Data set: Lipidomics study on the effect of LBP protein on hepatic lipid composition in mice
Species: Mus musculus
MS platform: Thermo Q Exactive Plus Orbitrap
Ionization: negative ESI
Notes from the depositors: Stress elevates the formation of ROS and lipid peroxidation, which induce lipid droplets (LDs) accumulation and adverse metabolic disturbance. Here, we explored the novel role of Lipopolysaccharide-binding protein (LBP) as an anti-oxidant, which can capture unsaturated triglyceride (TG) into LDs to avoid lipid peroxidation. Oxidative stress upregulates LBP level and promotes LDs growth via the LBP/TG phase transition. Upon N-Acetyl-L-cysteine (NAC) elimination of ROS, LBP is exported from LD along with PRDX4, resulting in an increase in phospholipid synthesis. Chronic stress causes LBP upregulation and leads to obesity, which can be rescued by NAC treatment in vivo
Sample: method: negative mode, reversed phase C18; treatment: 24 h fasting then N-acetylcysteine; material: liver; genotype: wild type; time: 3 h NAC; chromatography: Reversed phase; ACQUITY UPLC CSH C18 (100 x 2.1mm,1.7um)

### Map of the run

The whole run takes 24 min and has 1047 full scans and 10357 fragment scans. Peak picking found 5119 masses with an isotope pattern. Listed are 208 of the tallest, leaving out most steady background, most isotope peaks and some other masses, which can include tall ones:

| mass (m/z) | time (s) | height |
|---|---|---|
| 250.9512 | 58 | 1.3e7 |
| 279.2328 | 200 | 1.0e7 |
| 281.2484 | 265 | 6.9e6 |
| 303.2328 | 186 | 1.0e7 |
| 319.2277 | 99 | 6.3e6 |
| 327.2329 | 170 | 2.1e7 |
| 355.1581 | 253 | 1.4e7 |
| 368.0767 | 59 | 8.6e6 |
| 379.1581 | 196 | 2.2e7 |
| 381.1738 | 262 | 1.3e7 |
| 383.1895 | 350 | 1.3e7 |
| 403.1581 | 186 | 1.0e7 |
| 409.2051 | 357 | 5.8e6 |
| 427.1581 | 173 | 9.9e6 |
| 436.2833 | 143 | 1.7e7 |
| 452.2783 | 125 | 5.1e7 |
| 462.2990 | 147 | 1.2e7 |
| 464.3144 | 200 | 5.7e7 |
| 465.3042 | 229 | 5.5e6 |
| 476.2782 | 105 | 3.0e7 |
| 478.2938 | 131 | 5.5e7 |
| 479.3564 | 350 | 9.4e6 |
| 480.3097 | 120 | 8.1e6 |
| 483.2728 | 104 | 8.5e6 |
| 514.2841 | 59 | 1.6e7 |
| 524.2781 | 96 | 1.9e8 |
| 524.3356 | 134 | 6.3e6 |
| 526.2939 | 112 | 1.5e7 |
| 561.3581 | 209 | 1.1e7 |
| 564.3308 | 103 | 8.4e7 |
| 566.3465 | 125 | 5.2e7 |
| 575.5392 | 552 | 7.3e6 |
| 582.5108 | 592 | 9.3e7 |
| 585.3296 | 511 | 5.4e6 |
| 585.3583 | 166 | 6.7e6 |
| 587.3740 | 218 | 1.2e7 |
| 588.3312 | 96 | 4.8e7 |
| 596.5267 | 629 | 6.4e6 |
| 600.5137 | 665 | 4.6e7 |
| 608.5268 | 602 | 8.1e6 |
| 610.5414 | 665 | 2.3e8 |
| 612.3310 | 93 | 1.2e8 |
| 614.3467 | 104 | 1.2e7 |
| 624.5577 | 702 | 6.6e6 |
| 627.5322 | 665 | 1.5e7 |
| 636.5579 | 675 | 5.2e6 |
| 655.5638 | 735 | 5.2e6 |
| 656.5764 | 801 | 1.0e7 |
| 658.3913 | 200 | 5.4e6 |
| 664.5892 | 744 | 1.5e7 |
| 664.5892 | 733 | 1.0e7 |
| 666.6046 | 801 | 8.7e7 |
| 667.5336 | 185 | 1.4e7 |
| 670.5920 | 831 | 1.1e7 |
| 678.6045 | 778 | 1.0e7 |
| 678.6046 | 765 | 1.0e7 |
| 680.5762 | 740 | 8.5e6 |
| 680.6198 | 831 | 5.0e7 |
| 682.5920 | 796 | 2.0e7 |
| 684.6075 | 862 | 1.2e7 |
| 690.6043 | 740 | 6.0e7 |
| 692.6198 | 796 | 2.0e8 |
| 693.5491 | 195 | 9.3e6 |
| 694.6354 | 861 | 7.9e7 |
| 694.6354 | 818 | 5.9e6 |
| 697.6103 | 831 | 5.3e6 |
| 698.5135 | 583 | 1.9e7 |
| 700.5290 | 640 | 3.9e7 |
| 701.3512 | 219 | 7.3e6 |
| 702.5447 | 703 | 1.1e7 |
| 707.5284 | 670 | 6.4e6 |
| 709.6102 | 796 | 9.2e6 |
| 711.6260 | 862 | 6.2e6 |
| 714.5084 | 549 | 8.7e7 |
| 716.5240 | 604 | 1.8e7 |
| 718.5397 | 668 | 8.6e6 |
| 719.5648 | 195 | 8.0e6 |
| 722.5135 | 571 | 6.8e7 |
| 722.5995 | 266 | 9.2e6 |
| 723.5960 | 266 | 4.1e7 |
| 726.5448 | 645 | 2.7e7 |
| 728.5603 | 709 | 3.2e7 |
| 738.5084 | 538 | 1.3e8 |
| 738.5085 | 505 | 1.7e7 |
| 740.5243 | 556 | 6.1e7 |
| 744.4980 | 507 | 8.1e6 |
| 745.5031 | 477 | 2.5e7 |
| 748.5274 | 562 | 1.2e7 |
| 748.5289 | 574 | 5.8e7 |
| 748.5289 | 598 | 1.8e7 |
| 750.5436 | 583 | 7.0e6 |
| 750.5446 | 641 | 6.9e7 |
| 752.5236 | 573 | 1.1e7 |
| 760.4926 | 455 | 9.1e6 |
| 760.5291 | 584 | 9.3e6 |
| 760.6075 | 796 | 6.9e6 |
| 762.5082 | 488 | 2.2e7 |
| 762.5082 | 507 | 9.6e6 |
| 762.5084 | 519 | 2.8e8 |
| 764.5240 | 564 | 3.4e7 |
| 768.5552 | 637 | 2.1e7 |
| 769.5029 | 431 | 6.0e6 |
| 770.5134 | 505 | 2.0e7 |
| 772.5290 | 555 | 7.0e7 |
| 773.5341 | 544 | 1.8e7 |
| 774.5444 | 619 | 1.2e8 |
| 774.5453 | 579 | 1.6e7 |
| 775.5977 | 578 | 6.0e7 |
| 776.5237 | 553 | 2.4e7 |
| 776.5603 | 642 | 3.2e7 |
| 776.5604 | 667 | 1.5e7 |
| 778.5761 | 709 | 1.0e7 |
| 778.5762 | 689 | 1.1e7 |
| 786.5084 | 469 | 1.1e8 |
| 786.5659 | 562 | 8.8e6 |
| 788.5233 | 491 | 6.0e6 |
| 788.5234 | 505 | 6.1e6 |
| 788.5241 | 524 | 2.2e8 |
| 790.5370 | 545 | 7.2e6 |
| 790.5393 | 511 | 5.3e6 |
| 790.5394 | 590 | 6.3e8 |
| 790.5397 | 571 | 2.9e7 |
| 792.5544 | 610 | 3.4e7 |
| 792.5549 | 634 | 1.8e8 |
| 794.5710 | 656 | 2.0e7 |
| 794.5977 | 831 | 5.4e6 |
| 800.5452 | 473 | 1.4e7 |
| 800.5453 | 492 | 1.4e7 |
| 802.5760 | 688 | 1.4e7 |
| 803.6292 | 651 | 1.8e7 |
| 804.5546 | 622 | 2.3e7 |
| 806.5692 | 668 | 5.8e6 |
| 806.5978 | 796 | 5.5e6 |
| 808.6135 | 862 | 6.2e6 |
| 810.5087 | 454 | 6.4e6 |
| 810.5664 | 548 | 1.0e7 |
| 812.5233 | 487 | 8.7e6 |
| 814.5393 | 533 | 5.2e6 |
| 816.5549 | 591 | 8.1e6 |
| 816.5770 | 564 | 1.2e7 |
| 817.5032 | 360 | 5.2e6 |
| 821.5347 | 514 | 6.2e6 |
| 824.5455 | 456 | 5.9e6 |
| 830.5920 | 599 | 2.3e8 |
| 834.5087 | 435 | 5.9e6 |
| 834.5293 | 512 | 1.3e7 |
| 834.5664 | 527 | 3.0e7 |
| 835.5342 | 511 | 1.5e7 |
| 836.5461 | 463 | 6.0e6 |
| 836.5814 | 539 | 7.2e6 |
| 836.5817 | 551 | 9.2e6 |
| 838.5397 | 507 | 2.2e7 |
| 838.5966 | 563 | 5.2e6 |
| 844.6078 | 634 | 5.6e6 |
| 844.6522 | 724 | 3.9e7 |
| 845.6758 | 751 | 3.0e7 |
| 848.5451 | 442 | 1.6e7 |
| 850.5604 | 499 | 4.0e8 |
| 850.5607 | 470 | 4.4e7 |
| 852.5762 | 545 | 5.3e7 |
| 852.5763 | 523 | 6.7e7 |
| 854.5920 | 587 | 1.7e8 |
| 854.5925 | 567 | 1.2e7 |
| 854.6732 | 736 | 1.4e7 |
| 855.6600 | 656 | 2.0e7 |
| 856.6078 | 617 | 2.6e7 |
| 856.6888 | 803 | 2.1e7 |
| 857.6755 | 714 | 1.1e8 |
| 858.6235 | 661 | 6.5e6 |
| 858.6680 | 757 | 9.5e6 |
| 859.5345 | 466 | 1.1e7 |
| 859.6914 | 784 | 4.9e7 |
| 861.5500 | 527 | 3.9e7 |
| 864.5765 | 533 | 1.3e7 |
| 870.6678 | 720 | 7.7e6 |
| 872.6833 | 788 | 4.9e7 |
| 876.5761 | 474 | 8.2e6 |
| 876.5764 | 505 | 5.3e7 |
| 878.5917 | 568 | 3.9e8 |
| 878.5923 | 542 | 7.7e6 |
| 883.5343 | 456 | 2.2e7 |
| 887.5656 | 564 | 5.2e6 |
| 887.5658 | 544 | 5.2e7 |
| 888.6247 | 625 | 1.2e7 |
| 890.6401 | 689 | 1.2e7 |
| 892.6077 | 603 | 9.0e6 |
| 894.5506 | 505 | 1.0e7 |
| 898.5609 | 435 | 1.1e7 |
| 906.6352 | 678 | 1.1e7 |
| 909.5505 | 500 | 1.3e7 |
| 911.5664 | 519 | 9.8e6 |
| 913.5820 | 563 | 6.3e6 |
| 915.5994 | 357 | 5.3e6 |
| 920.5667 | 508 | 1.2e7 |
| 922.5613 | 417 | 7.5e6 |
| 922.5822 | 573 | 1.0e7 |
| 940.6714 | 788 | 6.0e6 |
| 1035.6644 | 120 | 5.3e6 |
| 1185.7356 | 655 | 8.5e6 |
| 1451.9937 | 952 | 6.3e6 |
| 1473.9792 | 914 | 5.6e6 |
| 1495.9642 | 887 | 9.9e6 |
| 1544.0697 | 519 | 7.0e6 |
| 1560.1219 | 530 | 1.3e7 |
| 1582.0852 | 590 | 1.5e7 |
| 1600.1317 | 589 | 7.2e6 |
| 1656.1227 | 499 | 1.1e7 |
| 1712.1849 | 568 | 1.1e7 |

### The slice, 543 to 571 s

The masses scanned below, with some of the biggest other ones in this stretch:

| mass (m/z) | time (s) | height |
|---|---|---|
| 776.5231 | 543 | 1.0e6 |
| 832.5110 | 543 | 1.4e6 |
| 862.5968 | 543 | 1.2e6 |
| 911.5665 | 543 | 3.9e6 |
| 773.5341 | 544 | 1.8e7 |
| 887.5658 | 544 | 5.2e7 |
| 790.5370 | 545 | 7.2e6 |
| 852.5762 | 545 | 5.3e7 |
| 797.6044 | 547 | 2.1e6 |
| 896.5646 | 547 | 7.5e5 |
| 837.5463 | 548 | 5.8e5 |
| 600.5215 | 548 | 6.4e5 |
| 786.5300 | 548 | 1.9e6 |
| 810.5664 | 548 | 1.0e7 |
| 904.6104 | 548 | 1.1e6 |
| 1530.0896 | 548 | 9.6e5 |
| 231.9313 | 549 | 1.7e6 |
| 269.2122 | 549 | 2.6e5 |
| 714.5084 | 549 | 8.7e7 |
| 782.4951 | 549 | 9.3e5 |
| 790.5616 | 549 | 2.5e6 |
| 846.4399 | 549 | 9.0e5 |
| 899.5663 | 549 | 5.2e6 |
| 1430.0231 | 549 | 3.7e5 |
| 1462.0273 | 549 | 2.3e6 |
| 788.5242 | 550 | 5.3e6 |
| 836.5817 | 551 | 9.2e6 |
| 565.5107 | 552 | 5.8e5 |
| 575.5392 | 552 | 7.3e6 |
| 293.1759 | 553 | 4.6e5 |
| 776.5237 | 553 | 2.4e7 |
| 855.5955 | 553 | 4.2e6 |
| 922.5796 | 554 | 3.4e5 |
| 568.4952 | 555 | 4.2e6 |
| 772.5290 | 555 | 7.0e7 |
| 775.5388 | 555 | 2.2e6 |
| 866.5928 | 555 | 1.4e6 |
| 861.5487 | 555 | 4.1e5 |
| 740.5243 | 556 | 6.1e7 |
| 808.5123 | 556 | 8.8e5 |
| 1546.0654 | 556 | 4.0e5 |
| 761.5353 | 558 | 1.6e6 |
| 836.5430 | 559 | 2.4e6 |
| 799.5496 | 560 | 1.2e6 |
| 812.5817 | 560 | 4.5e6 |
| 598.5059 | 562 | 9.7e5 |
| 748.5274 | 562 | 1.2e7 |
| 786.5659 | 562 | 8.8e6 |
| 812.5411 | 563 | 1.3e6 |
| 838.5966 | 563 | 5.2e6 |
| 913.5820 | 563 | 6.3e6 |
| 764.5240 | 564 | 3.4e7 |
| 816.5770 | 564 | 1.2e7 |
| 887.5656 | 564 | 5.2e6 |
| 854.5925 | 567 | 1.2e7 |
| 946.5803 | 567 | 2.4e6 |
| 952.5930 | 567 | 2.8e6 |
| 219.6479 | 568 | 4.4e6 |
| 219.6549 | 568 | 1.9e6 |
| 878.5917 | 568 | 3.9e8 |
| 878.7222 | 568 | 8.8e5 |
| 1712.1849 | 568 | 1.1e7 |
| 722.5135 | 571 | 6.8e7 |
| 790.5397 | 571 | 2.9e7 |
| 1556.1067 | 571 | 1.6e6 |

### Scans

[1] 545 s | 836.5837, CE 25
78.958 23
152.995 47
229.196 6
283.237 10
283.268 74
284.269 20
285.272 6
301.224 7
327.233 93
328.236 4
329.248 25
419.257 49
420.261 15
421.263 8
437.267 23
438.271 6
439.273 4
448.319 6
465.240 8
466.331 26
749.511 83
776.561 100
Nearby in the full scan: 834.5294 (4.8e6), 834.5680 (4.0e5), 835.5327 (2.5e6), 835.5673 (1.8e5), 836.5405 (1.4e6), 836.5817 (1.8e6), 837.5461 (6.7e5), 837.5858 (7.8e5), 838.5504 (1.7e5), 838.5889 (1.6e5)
Tentative composition C47H83NO9P-.
Peak formulas, by exact mass: m/z 152.995 C3H6O5P-; m/z 229.196 C17H25-; m/z 327.233 C22H31O2-; m/z 329.248 C22H33O2-; m/z 419.257 C21H40O6P-; m/z 437.267 C21H42O7P-; m/z 448.319 C23H47NO5P-; m/z 465.240 C25H38O6P-; m/z 466.331 C23H49NO6P-; m/z 749.511 C43H74O8P- (loss of C4H9NO); m/z 776.561 C45H79NO7P- (loss of C2H4O2)

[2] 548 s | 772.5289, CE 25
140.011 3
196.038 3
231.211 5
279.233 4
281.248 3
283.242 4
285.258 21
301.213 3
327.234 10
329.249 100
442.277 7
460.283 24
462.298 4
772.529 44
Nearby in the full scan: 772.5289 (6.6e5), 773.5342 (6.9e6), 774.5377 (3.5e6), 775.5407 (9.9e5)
No formula scored well. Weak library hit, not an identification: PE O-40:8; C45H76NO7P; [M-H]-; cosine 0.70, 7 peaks. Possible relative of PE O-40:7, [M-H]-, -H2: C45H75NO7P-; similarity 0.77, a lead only.

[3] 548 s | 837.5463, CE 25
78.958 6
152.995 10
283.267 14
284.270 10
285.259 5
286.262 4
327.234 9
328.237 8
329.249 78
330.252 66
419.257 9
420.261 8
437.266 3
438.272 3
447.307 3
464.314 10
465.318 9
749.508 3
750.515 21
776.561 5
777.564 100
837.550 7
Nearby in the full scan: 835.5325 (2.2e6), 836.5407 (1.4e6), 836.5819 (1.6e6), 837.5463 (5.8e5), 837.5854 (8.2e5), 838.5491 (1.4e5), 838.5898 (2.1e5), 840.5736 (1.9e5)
Tentative composition C46H79NO10P-. The selected precursor is its M+1 isotope peak. The spectrum may be mixed.

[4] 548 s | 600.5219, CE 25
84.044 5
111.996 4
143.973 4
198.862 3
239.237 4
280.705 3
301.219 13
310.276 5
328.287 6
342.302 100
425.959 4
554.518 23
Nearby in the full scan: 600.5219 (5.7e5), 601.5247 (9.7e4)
The ion is C35H70NO6-. This scan alone may not settle the call.
Peak formulas, by exact mass: m/z 84.044 C4H6NO-; m/z 310.276 C19H36NO2-; m/z 342.302 C20H40NO3-

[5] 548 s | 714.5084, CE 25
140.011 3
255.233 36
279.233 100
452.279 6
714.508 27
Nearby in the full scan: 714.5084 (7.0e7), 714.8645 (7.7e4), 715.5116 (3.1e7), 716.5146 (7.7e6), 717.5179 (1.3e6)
Lipid: PE 16:0_18:2 (C39H74NO8P, [M-H]-).
Peak formulas, by exact mass: m/z 255.233 C16H31O2-; m/z 279.233 C18H31O2-; m/z 452.279 C21H43NO7P-; m/z 714.508 precursor

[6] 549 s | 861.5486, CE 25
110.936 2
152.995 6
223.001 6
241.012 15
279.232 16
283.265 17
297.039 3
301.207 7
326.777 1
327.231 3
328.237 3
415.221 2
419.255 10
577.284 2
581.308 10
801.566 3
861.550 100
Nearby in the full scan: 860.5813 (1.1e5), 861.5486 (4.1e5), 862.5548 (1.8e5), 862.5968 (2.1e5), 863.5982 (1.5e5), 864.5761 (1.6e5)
Fragments are those of a phosphatidylinositol. Mass fits PI 18:0_18:2, C45H83O13P, as [M-H]-.
Peak formulas, by exact mass: m/z 152.995 C3H6O5P-; m/z 223.001 C6H8O7P-; m/z 241.012 C6H10O8P-; m/z 279.232 C18H31O2-; m/z 283.265 C18H35O2-; m/z 419.255 C21H40O6P-; m/z 581.308 C27H50O11P-; m/z 861.550 precursor

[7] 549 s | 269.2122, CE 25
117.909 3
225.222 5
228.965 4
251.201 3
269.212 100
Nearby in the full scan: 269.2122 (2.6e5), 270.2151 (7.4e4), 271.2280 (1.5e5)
The ion is C16H29O3-.
Peak formulas, by exact mass: m/z 225.222 C15H29O- (loss of CO2); m/z 251.201 C16H27O2- (loss of H2O); m/z 269.212 precursor

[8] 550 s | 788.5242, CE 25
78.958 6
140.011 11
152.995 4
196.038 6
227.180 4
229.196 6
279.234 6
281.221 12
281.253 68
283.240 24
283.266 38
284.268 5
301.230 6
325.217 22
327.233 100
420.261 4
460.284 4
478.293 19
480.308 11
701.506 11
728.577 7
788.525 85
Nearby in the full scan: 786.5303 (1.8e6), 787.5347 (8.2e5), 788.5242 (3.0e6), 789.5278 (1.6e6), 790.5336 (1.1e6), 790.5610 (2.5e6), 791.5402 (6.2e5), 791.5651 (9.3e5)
Likely formula C45H76NO8P ([M-H]-, ion C45H75NO8P-).
Peak formulas, by exact mass: m/z 78.958 O3P-; m/z 140.011 C2H7NO4P-; m/z 196.038 C5H11NO5P-; m/z 227.180 C17H23-; m/z 229.196 C17H25-; m/z 325.217 C22H29O2-; m/z 327.233 C22H31O2-; m/z 478.293 C23H45NO7P-; m/z 480.308 C23H47NO7P-; m/z 788.525 precursor

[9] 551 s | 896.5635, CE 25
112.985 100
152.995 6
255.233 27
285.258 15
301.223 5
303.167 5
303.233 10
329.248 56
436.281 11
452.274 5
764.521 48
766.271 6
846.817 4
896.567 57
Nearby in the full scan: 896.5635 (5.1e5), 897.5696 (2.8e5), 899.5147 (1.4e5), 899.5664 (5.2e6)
Tentative composition C48H83NO12P-. Another ion of the same compound would help confirm this.
Peak formulas, by exact mass: m/z 152.995 C3H6O5P-; m/z 255.233 C16H31O2-; m/z 285.258 C21H33-; m/z 303.233 C20H31O2-; m/z 329.248 C22H33O2-; m/z 896.567 precursor

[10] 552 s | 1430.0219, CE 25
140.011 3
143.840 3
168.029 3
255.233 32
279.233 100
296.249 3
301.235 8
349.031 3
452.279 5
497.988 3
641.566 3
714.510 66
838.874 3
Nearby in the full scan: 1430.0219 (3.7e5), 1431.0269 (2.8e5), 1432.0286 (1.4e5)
Comes out with scan 5, and the two masses fit one molecule, C39H74NO8P, as [M-H]- there and [2M-H]- here. Tentatively the lipid PE 34:2 (C39H74NO8P, [2M-H]-). Another ion of the same compound would help confirm this.
Peak formulas, by exact mass: m/z 255.233 C16H31O2-; m/z 279.233 C18H31O2-; m/z 452.279 C28H38NO4-

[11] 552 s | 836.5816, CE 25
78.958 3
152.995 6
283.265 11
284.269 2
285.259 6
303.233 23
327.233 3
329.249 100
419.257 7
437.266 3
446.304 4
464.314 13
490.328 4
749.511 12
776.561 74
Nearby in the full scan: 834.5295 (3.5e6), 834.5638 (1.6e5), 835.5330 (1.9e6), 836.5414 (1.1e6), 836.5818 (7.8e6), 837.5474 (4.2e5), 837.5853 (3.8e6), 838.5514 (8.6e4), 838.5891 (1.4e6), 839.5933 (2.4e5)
Tentatively the lipid PC O-38:6 (C46H82NO7P, [M+HCOO]-).
Peak formulas, by exact mass: m/z 152.995 C3H6O5P-; m/z 285.259 C21H33-; m/z 303.233 C20H31O2-; m/z 329.249 C22H33O2-; m/z 419.257 C21H40O6P-; m/z 446.304 C23H45NO5P-; m/z 464.314 C23H47NO6P-; m/z 749.511 C43H74O8P- (loss of C4H9NO); m/z 776.561 C45H79NO7P- (loss of C2H4O2)

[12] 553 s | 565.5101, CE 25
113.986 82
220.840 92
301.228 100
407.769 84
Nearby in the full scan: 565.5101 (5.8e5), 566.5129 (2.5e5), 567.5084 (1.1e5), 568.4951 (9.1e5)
Reads as inorganic or metal-containing ion.

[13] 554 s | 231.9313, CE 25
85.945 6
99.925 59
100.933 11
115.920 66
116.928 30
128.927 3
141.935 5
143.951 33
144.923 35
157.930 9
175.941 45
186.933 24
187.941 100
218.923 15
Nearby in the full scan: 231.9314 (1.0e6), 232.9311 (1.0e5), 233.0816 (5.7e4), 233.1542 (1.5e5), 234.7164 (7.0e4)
Reads as inorganic or metal-containing ion.

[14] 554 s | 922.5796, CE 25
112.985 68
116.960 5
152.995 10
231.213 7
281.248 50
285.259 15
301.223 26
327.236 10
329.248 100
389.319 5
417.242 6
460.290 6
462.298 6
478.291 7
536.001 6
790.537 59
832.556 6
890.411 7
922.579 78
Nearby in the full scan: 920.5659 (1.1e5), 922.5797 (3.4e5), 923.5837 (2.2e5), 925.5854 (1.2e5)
Tentative composition C50H85NO12P-. Another ion of the same compound would help confirm this.
Peak formulas, by exact mass: m/z 152.995 C3H6O5P-; m/z 281.248 C18H33O2-; m/z 285.259 C21H33-; m/z 329.248 C22H33O2-; m/z 389.319 C22H46O3P-; m/z 417.242 C21H38O6P-; m/z 462.298 C23H45NO6P-; m/z 790.537 C45H77NO8P-; m/z 922.579 precursor

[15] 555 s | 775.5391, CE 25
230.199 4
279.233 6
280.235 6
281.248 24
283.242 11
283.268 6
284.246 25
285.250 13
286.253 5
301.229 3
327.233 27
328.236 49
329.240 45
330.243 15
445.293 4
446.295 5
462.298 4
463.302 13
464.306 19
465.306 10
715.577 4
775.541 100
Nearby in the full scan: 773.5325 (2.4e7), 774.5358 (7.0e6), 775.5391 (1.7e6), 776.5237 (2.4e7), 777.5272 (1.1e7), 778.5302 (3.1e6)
No formula scored well. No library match. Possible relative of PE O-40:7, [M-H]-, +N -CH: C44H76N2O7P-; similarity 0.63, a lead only.

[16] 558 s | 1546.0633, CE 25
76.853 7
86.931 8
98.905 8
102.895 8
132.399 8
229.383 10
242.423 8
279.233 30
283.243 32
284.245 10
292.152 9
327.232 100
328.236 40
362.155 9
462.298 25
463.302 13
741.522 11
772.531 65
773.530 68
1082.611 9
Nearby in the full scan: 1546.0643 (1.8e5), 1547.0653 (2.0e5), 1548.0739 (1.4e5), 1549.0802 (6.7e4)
Probably PE O-40:8, C45H76NO7P, as [2M-H]-. Another ion of the same compound would help confirm this.
Peak formulas, by exact mass: m/z 279.233 C18H31O2-; m/z 327.232 C22H31O2-; m/z 362.155 C26H20NO-; m/z 462.298 C23H45NO6P-; m/z 463.302 C22H43N2O8-

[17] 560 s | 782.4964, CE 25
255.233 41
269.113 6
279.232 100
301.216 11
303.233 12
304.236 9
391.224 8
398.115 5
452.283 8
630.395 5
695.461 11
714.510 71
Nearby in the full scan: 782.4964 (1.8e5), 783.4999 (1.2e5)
Elutes with scan 5, and the two masses fit one molecule, C39H74NO8P, as [M-H]- there and [M-H+HCOONa]- here. Going by this scan only: phosphatidylserine; PS 18:2_18:2; C42H74NO10P; [M-H]-. Chain lengths come from the fragments; sn-positions and double-bond positions are open.
Peak formulas, by exact mass: m/z 255.233 C16H31O2-; m/z 279.232 C18H31O2-; m/z 303.233 C20H31O2-; m/z 398.115 C21H21NO5P-

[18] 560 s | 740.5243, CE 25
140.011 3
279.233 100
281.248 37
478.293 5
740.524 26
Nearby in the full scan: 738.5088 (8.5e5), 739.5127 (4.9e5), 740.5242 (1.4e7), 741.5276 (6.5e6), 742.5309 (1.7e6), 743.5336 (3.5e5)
PE 18:1_18:2, C41H76NO8P, [M-H]-; phosphatidylethanolamine by its class-specific fragments. Chain lengths come from the fragments; sn-positions and double-bond positions are open.
Peak formulas, by exact mass: m/z 279.233 C18H31O2-; m/z 281.248 C18H33O2-; m/z 478.293 C23H45NO7P-; m/z 740.524 precursor

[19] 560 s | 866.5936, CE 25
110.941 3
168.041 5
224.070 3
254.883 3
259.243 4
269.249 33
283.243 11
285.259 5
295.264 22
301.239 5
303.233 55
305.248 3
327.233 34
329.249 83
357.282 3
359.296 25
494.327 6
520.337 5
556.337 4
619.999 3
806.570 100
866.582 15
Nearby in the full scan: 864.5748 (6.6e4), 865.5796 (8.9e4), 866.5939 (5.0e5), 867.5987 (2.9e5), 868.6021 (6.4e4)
[M+HCOO]- of PC 39:5, C47H84NO8P (rule-based lipid annotation).
Peak formulas, by exact mass: m/z 259.243 C19H31-; m/z 269.249 C17H33O2-; m/z 283.243 C21H31-; m/z 285.259 C21H33-; m/z 295.264 C19H35O2-; m/z 301.239 C17H33O4-; m/z 303.233 C20H31O2-; m/z 327.233 C22H31O2-; m/z 329.249 C22H33O2-; m/z 359.296 C24H39O2-; m/z 806.570 C46H81NO8P- (loss of C2H4O2); m/z 866.582 precursor

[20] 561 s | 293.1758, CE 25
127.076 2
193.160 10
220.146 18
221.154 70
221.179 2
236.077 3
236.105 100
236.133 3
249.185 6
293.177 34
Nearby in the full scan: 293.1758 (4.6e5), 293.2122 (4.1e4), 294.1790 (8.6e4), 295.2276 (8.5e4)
The ion is C17H25O4-.
Peak formulas, by exact mass: m/z 193.160 C13H21O-; m/z 220.146 C14H20O2-•; m/z 221.154 C14H21O2- (loss of C3H4O2); m/z 236.105 C13H16O4-•; m/z 249.185 C16H25O2- (loss of CO2); m/z 293.177 precursor

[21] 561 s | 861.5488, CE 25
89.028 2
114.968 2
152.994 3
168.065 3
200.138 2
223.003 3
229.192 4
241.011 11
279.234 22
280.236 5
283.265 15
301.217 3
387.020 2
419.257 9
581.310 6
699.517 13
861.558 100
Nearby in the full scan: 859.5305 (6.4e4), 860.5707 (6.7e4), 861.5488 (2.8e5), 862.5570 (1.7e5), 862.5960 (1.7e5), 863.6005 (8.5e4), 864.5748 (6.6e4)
Level 3: PI 18:0_18:2 | C45H83O13P | [M-H]-. Chain lengths come from the fragments; sn-positions and double-bond positions are open.
Peak formulas, by exact mass: m/z 241.011 C6H10O8P-; m/z 283.265 C18H35O2-; m/z 301.217 C20H29O2-; m/z 419.257 C21H40O6P-; m/z 581.310 C27H50O11P-; m/z 699.517 C36H76O10P-; m/z 861.558 precursor

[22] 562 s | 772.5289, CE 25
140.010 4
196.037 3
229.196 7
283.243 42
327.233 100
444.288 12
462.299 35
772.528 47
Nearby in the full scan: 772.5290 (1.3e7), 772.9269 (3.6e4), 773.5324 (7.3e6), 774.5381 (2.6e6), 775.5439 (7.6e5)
Elutes with scan 16, and together they fit one molecule, C45H76NO7P, as [2M-H]- there and [M-H]- here. That would make the ion C45H75NO7P-.
Peak formulas, by exact mass: m/z 229.196 C17H25-; m/z 283.243 C21H31-; m/z 327.233 C22H31O2-; m/z 444.288 C23H43NO5P-; m/z 462.299 C23H45NO6P-; m/z 772.528 precursor

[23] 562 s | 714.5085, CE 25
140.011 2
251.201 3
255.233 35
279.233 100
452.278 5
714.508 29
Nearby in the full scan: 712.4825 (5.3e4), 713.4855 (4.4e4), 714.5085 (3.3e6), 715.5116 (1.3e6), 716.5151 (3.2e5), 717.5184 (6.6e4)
The fragments point to phosphatidylethanolamine: PE 16:0_18:2, C39H74NO8P, [M-H]-.
Peak formulas, by exact mass: m/z 255.233 C16H31O2-; m/z 279.233 C18H31O2-; m/z 452.278 C21H43NO7P-; m/z 714.508 precursor

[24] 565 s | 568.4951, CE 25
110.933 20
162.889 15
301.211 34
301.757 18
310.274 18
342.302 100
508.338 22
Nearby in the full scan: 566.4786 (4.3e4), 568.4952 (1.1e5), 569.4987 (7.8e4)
Tentative composition C34H66NO5-.

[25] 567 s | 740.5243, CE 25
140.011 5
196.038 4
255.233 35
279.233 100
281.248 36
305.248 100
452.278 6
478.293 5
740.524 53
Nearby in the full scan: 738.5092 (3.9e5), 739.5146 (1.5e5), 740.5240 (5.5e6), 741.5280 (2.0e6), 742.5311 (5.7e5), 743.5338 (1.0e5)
[M-H]- of PE 36:3, C41H76NO8P (rule-based lipid annotation).
Peak formulas, by exact mass: m/z 140.011 C2H7NO4P-; m/z 255.233 C16H31O2-; m/z 279.233 C18H31O2-; m/z 281.248 C18H33O2-; m/z 305.248 C20H33O2-; m/z 452.278 C21H43NO7P-; m/z 478.293 C23H45NO7P-; m/z 740.524 precursor

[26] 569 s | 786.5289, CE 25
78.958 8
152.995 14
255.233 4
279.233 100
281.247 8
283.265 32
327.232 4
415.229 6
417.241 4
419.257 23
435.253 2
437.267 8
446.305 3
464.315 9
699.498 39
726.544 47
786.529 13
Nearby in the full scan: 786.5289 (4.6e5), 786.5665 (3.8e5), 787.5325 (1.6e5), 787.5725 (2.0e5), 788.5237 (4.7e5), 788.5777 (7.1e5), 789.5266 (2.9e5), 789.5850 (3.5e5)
Level 3: PS 18:0_18:2 | C42H78NO10P | [M-H]-. Double-bond positions are not determined.
Peak formulas, by exact mass: m/z 152.995 C3H6O5P-; m/z 255.233 C16H31O2-; m/z 279.233 C18H31O2-; m/z 281.247 C18H33O2-; m/z 283.265 C18H35O2-; m/z 417.241 C21H38O6P-; m/z 419.257 C21H40O6P-; m/z 437.267 C21H42O7P-; m/z 464.315 C23H47NO6P-; m/z 699.498 C39H72O8P- (loss of C3H5NO2); m/z 786.529 precursor

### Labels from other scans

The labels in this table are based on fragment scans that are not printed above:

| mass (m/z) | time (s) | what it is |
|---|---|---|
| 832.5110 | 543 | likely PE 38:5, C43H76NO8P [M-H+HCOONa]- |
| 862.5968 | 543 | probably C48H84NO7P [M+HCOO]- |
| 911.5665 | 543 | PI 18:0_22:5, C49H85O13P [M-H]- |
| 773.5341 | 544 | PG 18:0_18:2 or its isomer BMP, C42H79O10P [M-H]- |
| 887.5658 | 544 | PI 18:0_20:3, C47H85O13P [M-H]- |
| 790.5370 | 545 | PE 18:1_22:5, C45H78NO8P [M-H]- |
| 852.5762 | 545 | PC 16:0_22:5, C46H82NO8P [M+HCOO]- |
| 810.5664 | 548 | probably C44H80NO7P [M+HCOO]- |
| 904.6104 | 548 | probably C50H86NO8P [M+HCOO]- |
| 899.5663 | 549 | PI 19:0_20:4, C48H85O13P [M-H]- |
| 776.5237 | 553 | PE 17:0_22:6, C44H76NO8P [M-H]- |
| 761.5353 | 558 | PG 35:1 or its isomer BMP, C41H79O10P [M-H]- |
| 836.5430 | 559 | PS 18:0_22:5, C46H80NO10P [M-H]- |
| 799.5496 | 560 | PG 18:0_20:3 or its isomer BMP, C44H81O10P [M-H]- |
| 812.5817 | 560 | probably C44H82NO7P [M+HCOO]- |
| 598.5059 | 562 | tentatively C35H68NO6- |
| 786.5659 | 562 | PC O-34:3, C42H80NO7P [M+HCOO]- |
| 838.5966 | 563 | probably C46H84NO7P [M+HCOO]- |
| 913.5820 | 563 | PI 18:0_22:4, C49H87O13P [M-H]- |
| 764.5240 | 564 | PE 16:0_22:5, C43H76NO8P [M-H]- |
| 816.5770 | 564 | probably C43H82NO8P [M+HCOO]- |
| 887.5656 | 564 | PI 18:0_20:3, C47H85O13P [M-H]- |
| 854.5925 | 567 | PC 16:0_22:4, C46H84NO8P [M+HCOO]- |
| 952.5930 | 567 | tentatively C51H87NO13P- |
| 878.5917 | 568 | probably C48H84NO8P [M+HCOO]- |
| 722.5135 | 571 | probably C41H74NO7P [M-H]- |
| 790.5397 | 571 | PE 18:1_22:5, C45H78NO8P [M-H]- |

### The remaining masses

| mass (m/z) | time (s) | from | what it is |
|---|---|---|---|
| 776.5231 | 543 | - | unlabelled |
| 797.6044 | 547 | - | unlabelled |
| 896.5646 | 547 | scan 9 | tentatively C48H83NO12P- |
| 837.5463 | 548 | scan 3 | perhaps an isotope peak of C46H79NO10P- |
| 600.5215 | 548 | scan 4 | probably C35H70NO6- |
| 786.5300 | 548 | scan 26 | PS 18:0_18:2, C42H78NO10P [M-H]- |
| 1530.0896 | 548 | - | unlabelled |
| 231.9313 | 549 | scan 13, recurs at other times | probably an inorganic or metal-containing ion (perhaps background, or a peak's tail) |
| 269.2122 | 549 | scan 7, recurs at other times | C16H29O3- (perhaps background, or a peak's tail) |
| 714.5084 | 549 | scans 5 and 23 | PE 16:0_18:2, C39H74NO8P [M-H]- |
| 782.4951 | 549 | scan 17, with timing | PS 18:2_18:2, C42H74NO10P [M-H]-, though it may just be [M-H+HCOONa]- of the molecule that gives 714.5084 (PE 16:0_18:2) |
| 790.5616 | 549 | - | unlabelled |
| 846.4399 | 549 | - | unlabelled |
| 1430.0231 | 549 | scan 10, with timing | probably [2M-H]- of the molecule that gives 714.5084 (PE 16:0_18:2) |
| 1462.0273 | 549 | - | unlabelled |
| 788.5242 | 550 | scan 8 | probably C45H76NO8P [M-H]- |
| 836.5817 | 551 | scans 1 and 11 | tentatively PC O-38:6, C46H82NO7P [M+HCOO]- |
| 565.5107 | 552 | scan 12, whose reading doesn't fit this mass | unlabelled |
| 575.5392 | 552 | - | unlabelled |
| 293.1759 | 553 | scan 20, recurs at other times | C17H25O4- (perhaps background, or a peak's tail) |
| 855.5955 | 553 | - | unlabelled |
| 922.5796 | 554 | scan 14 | tentatively C50H85NO12P- |
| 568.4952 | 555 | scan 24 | tentatively C34H66NO5- |
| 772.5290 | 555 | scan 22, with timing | probably [M-H]- of the molecule that gives 1546.0654 (likely PE O-40:8) |
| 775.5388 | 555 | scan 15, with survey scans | probably an isotope peak of 772.5290 |
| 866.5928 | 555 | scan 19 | PC 39:5, C47H84NO8P [M+HCOO]- |
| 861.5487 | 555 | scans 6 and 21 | PI 18:0_18:2, C45H83O13P [M-H]- |
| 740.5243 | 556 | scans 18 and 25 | PE 18:1_18:2, C41H76NO8P [M-H]- |
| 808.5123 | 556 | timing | probably [M-H+HCOONa]- of the molecule that gives 740.5243 (PE 18:1_18:2) |
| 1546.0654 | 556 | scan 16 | likely PE O-40:8, C45H76NO7P [2M-H]- |
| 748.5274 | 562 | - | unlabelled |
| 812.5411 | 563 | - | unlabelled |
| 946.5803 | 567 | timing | probably [M+HCOO+HCOONa]- of the molecule that gives 878.5917 (C48H84NO8P) |
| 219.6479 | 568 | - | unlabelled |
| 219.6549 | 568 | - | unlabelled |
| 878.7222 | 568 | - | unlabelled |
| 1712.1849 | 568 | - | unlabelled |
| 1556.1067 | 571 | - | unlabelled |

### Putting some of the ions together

- At 549 s, 2 masses probably come from one molecule, PE 16:0_18:2 (C39H74NO8P): 714.5084 [M-H]- and 1430.0231 [2M-H]-.
- At 556 s, 2 masses probably come from one molecule, PE 18:1_18:2 (C41H76NO8P): 740.5243 [M-H]- and 808.5123 [M-H+HCOONa]-.
- At 556 s, 2 masses probably come from one molecule, likely PE O-40:8 (C45H76NO7P): 1546.0654 [2M-H]- and 772.5290 [M-H]-.
- At 568 s, 2 masses probably come from one molecule, C48H84NO8P: 878.5917 [M+HCOO]- and 946.5803 [M+HCOO+HCOONa]-.